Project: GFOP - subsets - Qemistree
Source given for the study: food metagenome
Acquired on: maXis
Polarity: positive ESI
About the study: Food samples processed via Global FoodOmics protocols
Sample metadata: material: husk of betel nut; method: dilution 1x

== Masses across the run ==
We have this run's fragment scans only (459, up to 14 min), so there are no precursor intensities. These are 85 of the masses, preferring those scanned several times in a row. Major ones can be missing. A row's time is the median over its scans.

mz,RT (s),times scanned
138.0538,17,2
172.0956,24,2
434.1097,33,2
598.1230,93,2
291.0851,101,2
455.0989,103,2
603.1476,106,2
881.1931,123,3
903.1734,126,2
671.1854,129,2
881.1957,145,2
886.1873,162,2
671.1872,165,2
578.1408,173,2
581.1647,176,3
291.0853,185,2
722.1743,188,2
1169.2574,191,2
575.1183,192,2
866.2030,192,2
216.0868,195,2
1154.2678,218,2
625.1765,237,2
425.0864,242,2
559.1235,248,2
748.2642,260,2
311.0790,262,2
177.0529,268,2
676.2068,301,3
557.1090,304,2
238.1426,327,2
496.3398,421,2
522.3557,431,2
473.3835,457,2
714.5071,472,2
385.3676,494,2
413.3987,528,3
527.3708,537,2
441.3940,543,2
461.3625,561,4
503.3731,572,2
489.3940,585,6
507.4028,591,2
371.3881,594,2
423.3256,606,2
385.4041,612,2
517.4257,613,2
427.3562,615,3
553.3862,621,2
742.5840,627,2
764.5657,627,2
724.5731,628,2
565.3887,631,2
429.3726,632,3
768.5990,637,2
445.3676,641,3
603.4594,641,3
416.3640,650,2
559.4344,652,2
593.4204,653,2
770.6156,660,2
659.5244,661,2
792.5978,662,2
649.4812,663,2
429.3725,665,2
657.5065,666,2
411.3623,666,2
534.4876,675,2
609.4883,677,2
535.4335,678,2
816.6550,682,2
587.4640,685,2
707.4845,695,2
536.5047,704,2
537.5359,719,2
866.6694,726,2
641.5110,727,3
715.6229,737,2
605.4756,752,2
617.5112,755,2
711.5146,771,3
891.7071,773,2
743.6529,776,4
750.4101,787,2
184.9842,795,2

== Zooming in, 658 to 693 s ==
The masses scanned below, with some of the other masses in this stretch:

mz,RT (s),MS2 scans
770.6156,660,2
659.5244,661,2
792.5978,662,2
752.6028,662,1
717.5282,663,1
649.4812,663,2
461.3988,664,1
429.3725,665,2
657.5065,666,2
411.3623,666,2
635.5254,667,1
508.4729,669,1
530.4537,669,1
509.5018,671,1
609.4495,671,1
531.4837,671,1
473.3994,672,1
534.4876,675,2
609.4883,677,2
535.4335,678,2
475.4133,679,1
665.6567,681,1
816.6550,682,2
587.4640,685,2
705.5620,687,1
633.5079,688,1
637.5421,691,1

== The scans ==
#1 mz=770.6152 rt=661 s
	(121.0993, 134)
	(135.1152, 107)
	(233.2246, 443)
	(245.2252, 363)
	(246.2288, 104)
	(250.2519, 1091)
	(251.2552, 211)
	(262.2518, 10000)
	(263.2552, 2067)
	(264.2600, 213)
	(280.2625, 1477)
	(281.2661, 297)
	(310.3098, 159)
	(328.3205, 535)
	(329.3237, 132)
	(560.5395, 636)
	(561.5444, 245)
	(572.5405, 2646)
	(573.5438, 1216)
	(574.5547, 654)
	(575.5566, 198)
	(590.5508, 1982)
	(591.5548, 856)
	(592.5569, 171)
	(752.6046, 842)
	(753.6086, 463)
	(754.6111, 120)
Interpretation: [M+H]+ of HexCer 38:2;O3, C44H83NO9. (p = 0.99).
Peak assignments: m/z 233.2246 C17H29+; m/z 250.2519 C17H32N+; m/z 262.2518 C18H32N+; m/z 280.2625 C18H34NO+; m/z 328.3205 C20H42NO2+; m/z 560.5395 C37H70NO2+; m/z 572.5405 C38H70NO2+; m/z 574.5547 C38H72NO2+; m/z 590.5508 C38H72NO3+; m/z 752.6046 C44H82NO8+ (loss of H2O)

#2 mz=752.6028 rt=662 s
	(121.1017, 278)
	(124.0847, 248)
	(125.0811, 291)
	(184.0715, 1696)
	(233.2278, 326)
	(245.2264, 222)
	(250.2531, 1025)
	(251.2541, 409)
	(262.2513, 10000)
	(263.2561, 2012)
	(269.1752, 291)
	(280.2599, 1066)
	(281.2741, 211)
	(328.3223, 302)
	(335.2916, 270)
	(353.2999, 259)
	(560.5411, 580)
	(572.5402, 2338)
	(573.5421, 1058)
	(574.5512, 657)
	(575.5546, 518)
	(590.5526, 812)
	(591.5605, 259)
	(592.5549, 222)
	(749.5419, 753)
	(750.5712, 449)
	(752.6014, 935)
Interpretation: Elutes with scan 1, and the two masses fit one molecule, C44H83NO9, as [M+H]+ there and [M+H-H2O]+ here. Going by this scan only: Tentatively the lipid HexCer 38:3;O2 (C44H81NO8, [M+H]+). (p = 0.70).
Peak assignments: m/z 250.2531 C17H32N+; m/z 262.2513 C18H32N+; m/z 280.2599 C18H34NO+; m/z 560.5411 C37H70NO2+; m/z 572.5402 C38H70NO2+; m/z 574.5512 C38H72NO2+; m/z 575.5546 C42H71+; m/z 590.5526 C38H72NO3+; m/z 752.6014 C44H82NO8+ precursor

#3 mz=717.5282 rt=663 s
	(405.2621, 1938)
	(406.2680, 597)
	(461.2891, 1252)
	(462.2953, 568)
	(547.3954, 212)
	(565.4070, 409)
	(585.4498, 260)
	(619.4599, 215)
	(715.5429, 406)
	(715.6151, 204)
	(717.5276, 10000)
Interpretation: Candidate ion formulas, none certain: C43H73O8+, score 0.22. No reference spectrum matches.

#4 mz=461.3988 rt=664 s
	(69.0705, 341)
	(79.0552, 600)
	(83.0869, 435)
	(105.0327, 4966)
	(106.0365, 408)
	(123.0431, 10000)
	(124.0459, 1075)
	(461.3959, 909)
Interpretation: Best ion formula, uncertain: C30H53O3+. (p = 0.65).
Peak assignments: m/z 79.0552 C6H7+; m/z 105.0327 C7H5O+; m/z 123.0431 C7H7O2+; m/z 461.3959 C30H53O3+ precursor

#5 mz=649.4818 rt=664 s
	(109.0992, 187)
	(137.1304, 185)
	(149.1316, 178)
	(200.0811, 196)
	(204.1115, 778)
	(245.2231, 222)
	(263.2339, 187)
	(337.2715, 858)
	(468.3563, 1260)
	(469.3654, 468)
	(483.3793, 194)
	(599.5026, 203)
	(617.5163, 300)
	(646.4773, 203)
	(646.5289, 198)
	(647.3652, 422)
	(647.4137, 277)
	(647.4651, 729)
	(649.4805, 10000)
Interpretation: Candidate ion formulas, none certain: C42H65O5+, score 0.14. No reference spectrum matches.

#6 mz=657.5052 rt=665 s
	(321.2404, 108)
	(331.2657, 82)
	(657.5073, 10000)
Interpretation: Best ion formula, uncertain: C39H70NaO6+.

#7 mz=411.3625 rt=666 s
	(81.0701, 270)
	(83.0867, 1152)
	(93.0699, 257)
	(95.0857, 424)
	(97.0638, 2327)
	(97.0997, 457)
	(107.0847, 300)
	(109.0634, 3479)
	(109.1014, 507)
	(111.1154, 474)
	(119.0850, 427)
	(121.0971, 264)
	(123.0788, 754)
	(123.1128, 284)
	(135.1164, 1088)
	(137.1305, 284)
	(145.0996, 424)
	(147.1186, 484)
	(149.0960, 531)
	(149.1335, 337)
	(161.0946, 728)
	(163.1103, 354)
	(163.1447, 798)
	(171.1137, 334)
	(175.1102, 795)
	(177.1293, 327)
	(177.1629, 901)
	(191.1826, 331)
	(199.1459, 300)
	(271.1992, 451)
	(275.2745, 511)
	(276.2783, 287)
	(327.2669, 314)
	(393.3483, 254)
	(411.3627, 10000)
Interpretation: Ion C29H47O+, likely [M+H]+ of C29H46O; structure open. (p = 0.93). Likely class: Steroids and steroid derivatives.
Peak assignments: m/z 81.0701 C6H9+; m/z 83.0867 C6H11+; m/z 93.0699 C7H9+; m/z 95.0857 C7H11+; m/z 97.0638 C6H9O+; m/z 97.0997 C7H13+; m/z 107.0847 C8H11+; m/z 109.0634 C7H9O+; m/z 109.1014 C8H13+; m/z 111.1154 C8H15+; m/z 119.0850 C9H11+; m/z 123.0788 C8H11O+; m/z 135.1164 C10H15+; m/z 137.1305 C10H17+; m/z 145.0996 C11H13+; m/z 149.0960 C10H13O+; m/z 161.0946 C11H13O+; m/z 163.1103 C11H15O+; m/z 171.1137 C13H15+; m/z 175.1102 C12H15O+; m/z 177.1629 C13H21+; m/z 199.1459 C15H19+; m/z 275.2745 C20H35+; m/z 327.2669 C23H35O+ (loss of C6H12); m/z 393.3483 C29H45+ (loss of H2O); m/z 411.3627 C29H47O+ precursor
Candidates for C29H46O [M+H]+, with the chance of each: Stigmasta-4,22-dien-3-one, CCC(C=CC(C)C1CCC2C3CCC4=CC(=O)CCC4(C)C3CCC12C)C(C)C 0.21; C=C(CCC(C)C1CCC2C3CCC4=CC(=O)CCC4(C)C3CCC12C)C(C)CC 0.03; none of these 0.76

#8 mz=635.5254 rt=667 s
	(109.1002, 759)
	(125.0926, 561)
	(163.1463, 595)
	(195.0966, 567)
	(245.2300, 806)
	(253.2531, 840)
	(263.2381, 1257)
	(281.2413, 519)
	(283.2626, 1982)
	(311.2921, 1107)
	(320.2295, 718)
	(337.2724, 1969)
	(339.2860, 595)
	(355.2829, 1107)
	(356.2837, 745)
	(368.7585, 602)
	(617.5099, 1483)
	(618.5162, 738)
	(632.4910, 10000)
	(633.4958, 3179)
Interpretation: The ion is C39H71O6+. Much of the strong signal is not assigned to this ion.

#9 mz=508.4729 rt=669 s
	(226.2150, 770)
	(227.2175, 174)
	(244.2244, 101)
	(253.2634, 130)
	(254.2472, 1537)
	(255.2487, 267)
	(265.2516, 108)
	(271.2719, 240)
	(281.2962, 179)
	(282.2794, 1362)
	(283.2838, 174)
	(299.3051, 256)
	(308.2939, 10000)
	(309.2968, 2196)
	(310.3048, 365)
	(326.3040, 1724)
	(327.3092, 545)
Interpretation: Candidate ion formulas, none certain: C32H62NO3+, score 0.73. If C32H62NO3+: assigned product ions: 326.3040 C20H40NO2+, 308.2939 C20H38NO+, 282.2794 C18H36NO+, 254.2472 C16H32NO+, 226.2150 C14H28NO+. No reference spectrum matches.

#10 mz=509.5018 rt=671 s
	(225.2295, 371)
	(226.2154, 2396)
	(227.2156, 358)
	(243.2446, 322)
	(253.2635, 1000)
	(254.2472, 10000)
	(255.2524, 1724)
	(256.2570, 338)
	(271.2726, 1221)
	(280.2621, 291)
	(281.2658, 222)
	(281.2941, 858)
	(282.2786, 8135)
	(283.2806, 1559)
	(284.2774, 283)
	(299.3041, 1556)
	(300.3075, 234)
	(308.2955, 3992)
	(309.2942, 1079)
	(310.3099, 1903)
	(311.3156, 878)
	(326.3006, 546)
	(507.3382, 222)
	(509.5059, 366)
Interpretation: Ion C32H65N2O2+, likely [M+H]+ of C32H64N2O2; structure open. (p = 0.94). Likely class: Fatty Acyls.
Peak assignments: m/z 226.2154 C14H28NO+; m/z 253.2635 C16H33N2+; m/z 254.2472 C16H32NO+; m/z 271.2726 C16H35N2O+; m/z 281.2941 C18H37N2+; m/z 282.2786 C18H36NO+; m/z 299.3041 C18H39N2O+; m/z 308.2955 C20H38NO+; m/z 310.3099 C20H40NO+; m/z 326.3006 C20H40NO2+; m/z 509.5059 C32H65N2O2+ precursor
Candidates for C32H64N2O2 [M+H]+, with the chance of each: N-[2-(tetradecanoylamino)ethyl]hexadecanamide, CCCCCCCCCCCCCCCC(=O)NCCNC(=O)CCCCCCCCCCCCC 0.50; none of these 0.50

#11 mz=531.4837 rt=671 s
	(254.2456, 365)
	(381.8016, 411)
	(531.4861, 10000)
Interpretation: Comes out with scan 10, and the two masses fit one molecule, C32H64N2O2, as [M+H]+ there and [M+Na]+ here. That would make the ion C32H64N2NaO2+.

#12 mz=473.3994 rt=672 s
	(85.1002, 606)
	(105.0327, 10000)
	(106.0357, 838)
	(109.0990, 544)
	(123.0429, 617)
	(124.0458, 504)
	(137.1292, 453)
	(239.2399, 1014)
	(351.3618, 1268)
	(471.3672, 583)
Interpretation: Candidate ion formulas, none certain: C31H53O3+, score 0.70. If right, neutral C31H52O3, [M+H]+. If C31H53O3+: assigned product ions: 351.3618 C24H47O+, 123.0429 C7H7O2+, 109.0990 C8H13+, 105.0327 C7H5O+, 85.1002 C6H13+. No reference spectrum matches.

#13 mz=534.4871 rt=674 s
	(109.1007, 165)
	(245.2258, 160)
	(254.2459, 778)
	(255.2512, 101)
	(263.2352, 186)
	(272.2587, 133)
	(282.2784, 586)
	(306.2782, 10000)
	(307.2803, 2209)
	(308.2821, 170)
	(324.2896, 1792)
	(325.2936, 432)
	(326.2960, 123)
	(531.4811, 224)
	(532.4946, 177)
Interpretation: Ion C34H64NO3+, likely [M+H]+ of C34H63NO3; structure open. (p = 0.83).
Peak assignments: m/z 254.2459 C16H32NO+; m/z 282.2784 C18H36NO+; m/z 306.2782 C20H36NO+; m/z 324.2896 C20H38NO2+
Candidates for C34H63NO3 [M+H]+, with the chance of each: CCCCCC=CCC=CCCCCCCCC(=O)NCCOC(=O)CCCCCCCCCCCCC (in silico) 0.17; CCCCCC=CCC=CCCCCCCCC(=O)OCCNC(=O)CCCCCCCCCCCCC (in silico) 0.03; none of these 0.80

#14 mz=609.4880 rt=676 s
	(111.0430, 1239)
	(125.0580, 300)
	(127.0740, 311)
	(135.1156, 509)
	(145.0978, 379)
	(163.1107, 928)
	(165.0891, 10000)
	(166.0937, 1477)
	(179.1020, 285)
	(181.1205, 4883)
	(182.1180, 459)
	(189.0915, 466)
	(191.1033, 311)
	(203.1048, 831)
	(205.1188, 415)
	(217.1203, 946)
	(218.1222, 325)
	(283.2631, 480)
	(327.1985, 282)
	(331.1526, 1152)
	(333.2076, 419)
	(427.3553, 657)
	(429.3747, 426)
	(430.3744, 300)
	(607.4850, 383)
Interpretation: The ion is C40H65O4+. (p = 0.92).
Peak assignments: m/z 111.0430 C6H7O2+; m/z 135.1156 C10H15+; m/z 163.1107 C11H15O+; m/z 165.0891 C10H13O2+; m/z 181.1205 C11H17O2+; m/z 189.0915 C12H13O2+; m/z 203.1048 C13H15O2+; m/z 205.1188 C13H17O2+; m/z 217.1203 C14H17O2+; m/z 283.2631 C18H35O2+; m/z 333.2076 C20H29O4+; m/z 427.3553 C29H47O2+

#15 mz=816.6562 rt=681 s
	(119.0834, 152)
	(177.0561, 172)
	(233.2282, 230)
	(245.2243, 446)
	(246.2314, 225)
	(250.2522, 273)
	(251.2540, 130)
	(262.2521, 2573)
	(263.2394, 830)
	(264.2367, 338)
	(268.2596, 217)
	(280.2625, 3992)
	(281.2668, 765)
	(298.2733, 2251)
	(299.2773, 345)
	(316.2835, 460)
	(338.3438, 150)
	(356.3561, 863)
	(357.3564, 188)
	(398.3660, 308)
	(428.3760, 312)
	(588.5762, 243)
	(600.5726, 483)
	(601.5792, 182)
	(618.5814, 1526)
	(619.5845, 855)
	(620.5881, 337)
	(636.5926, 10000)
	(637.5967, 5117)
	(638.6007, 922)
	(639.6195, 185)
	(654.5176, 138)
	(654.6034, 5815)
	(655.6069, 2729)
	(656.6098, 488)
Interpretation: Tentatively the lipid HexCer 40:1;O4 (C46H89NO10, [M+H]+). This scan alone may not settle the call. (p = 0.62).
Peak assignments: m/z 245.2243 C18H29+; m/z 262.2521 C18H32N+; m/z 280.2625 C18H34NO+; m/z 298.2733 C18H36NO2+; m/z 316.2835 C18H38NO3+; m/z 618.5814 C40H76NO3+; m/z 636.5926 C40H78NO4+; m/z 654.6034 C40H80NO5+

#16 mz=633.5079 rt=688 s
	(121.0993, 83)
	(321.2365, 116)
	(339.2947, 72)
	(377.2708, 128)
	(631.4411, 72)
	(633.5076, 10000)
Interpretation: Probably HexCer 28:1;O2, C34H65NO8, as [M+NH4]+. This scan alone may not settle the call. (p = 0.74).
Peak assignments: m/z 121.0993 C9H13+; m/z 339.2947 C20H39N2O2+; m/z 633.5076 C34H69N2O8+ precursor

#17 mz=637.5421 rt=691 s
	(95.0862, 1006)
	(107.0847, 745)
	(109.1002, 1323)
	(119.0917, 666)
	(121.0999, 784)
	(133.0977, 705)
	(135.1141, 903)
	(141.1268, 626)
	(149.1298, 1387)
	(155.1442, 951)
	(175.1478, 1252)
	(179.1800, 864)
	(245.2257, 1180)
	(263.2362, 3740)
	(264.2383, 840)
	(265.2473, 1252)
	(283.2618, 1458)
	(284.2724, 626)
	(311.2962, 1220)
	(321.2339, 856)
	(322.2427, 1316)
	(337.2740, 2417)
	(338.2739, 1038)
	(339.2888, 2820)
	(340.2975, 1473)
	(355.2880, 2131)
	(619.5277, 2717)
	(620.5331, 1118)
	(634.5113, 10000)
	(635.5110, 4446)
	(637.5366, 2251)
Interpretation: Best ion formula, uncertain: C39H73O6+. (p = 0.57).
Peak assignments: m/z 95.0862 C7H11+; m/z 107.0847 C8H11+; m/z 109.1002 C8H13+; m/z 121.0999 C9H13+; m/z 135.1141 C10H15+; m/z 141.1268 C9H17O+; m/z 149.1298 C11H17+; m/z 175.1478 C13H19+; m/z 179.1800 C13H23+; m/z 245.2257 C18H29+; m/z 263.2362 C18H31O+; m/z 283.2618 C18H35O2+; m/z 337.2740 C21H37O3+; m/z 339.2888 C21H39O3+; m/z 619.5277 C39H71O5+ (loss of H2O); m/z 637.5366 C39H73O6+ precursor

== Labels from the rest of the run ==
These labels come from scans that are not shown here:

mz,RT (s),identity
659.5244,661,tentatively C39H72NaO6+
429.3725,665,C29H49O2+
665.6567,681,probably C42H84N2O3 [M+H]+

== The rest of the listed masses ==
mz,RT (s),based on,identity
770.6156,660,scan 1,"HexCer 38:2;O3, C44H83NO9 [M+H]+"
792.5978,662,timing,probably [M+Na]+ of the molecule that gives 770.6156 (HexCer 38:2;O3)
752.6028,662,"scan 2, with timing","tentatively HexCer 38:3;O2, C44H81NO8 [M+H]+, though it may just be [M+H-H2O]+ of the molecule that gives 770.6156 (HexCer 38:2;O3)"
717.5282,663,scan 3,unknown
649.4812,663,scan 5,unknown
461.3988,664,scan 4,tentatively C30H53O3+
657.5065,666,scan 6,tentatively C39H70NaO6+
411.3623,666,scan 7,probably C29H46O [M+H]+
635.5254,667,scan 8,probably C39H71O6+ (the spectrum may be mixed)
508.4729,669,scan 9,unknown
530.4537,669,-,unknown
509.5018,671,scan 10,probably C32H64N2O2 [M+H]+
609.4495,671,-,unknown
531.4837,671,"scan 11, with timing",probably [M+Na]+ of the molecule that gives 509.5018 (C32H64N2O2)
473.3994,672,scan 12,unknown
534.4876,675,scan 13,probably C34H63NO3 [M+H]+
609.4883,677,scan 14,C40H65O4+
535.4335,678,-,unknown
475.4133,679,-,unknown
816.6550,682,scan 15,"tentatively HexCer 40:1;O4, C46H89NO10 [M+H]+"
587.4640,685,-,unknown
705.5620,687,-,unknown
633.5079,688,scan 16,"likely HexCer 28:1;O2, C34H65NO8 [M+NH4]+"
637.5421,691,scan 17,tentatively C39H73O6+

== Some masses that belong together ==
- At 660 s, 2 masses probably come from one molecule, HexCer 38:2;O3 (C44H83NO9): 770.6156 [M+H]+ and 792.5978 [M+Na]+.
- At 671 s, 2 masses probably come from one molecule, C32H64N2O2: 509.5018 [M+H]+ and 531.4837 [M+Na]+.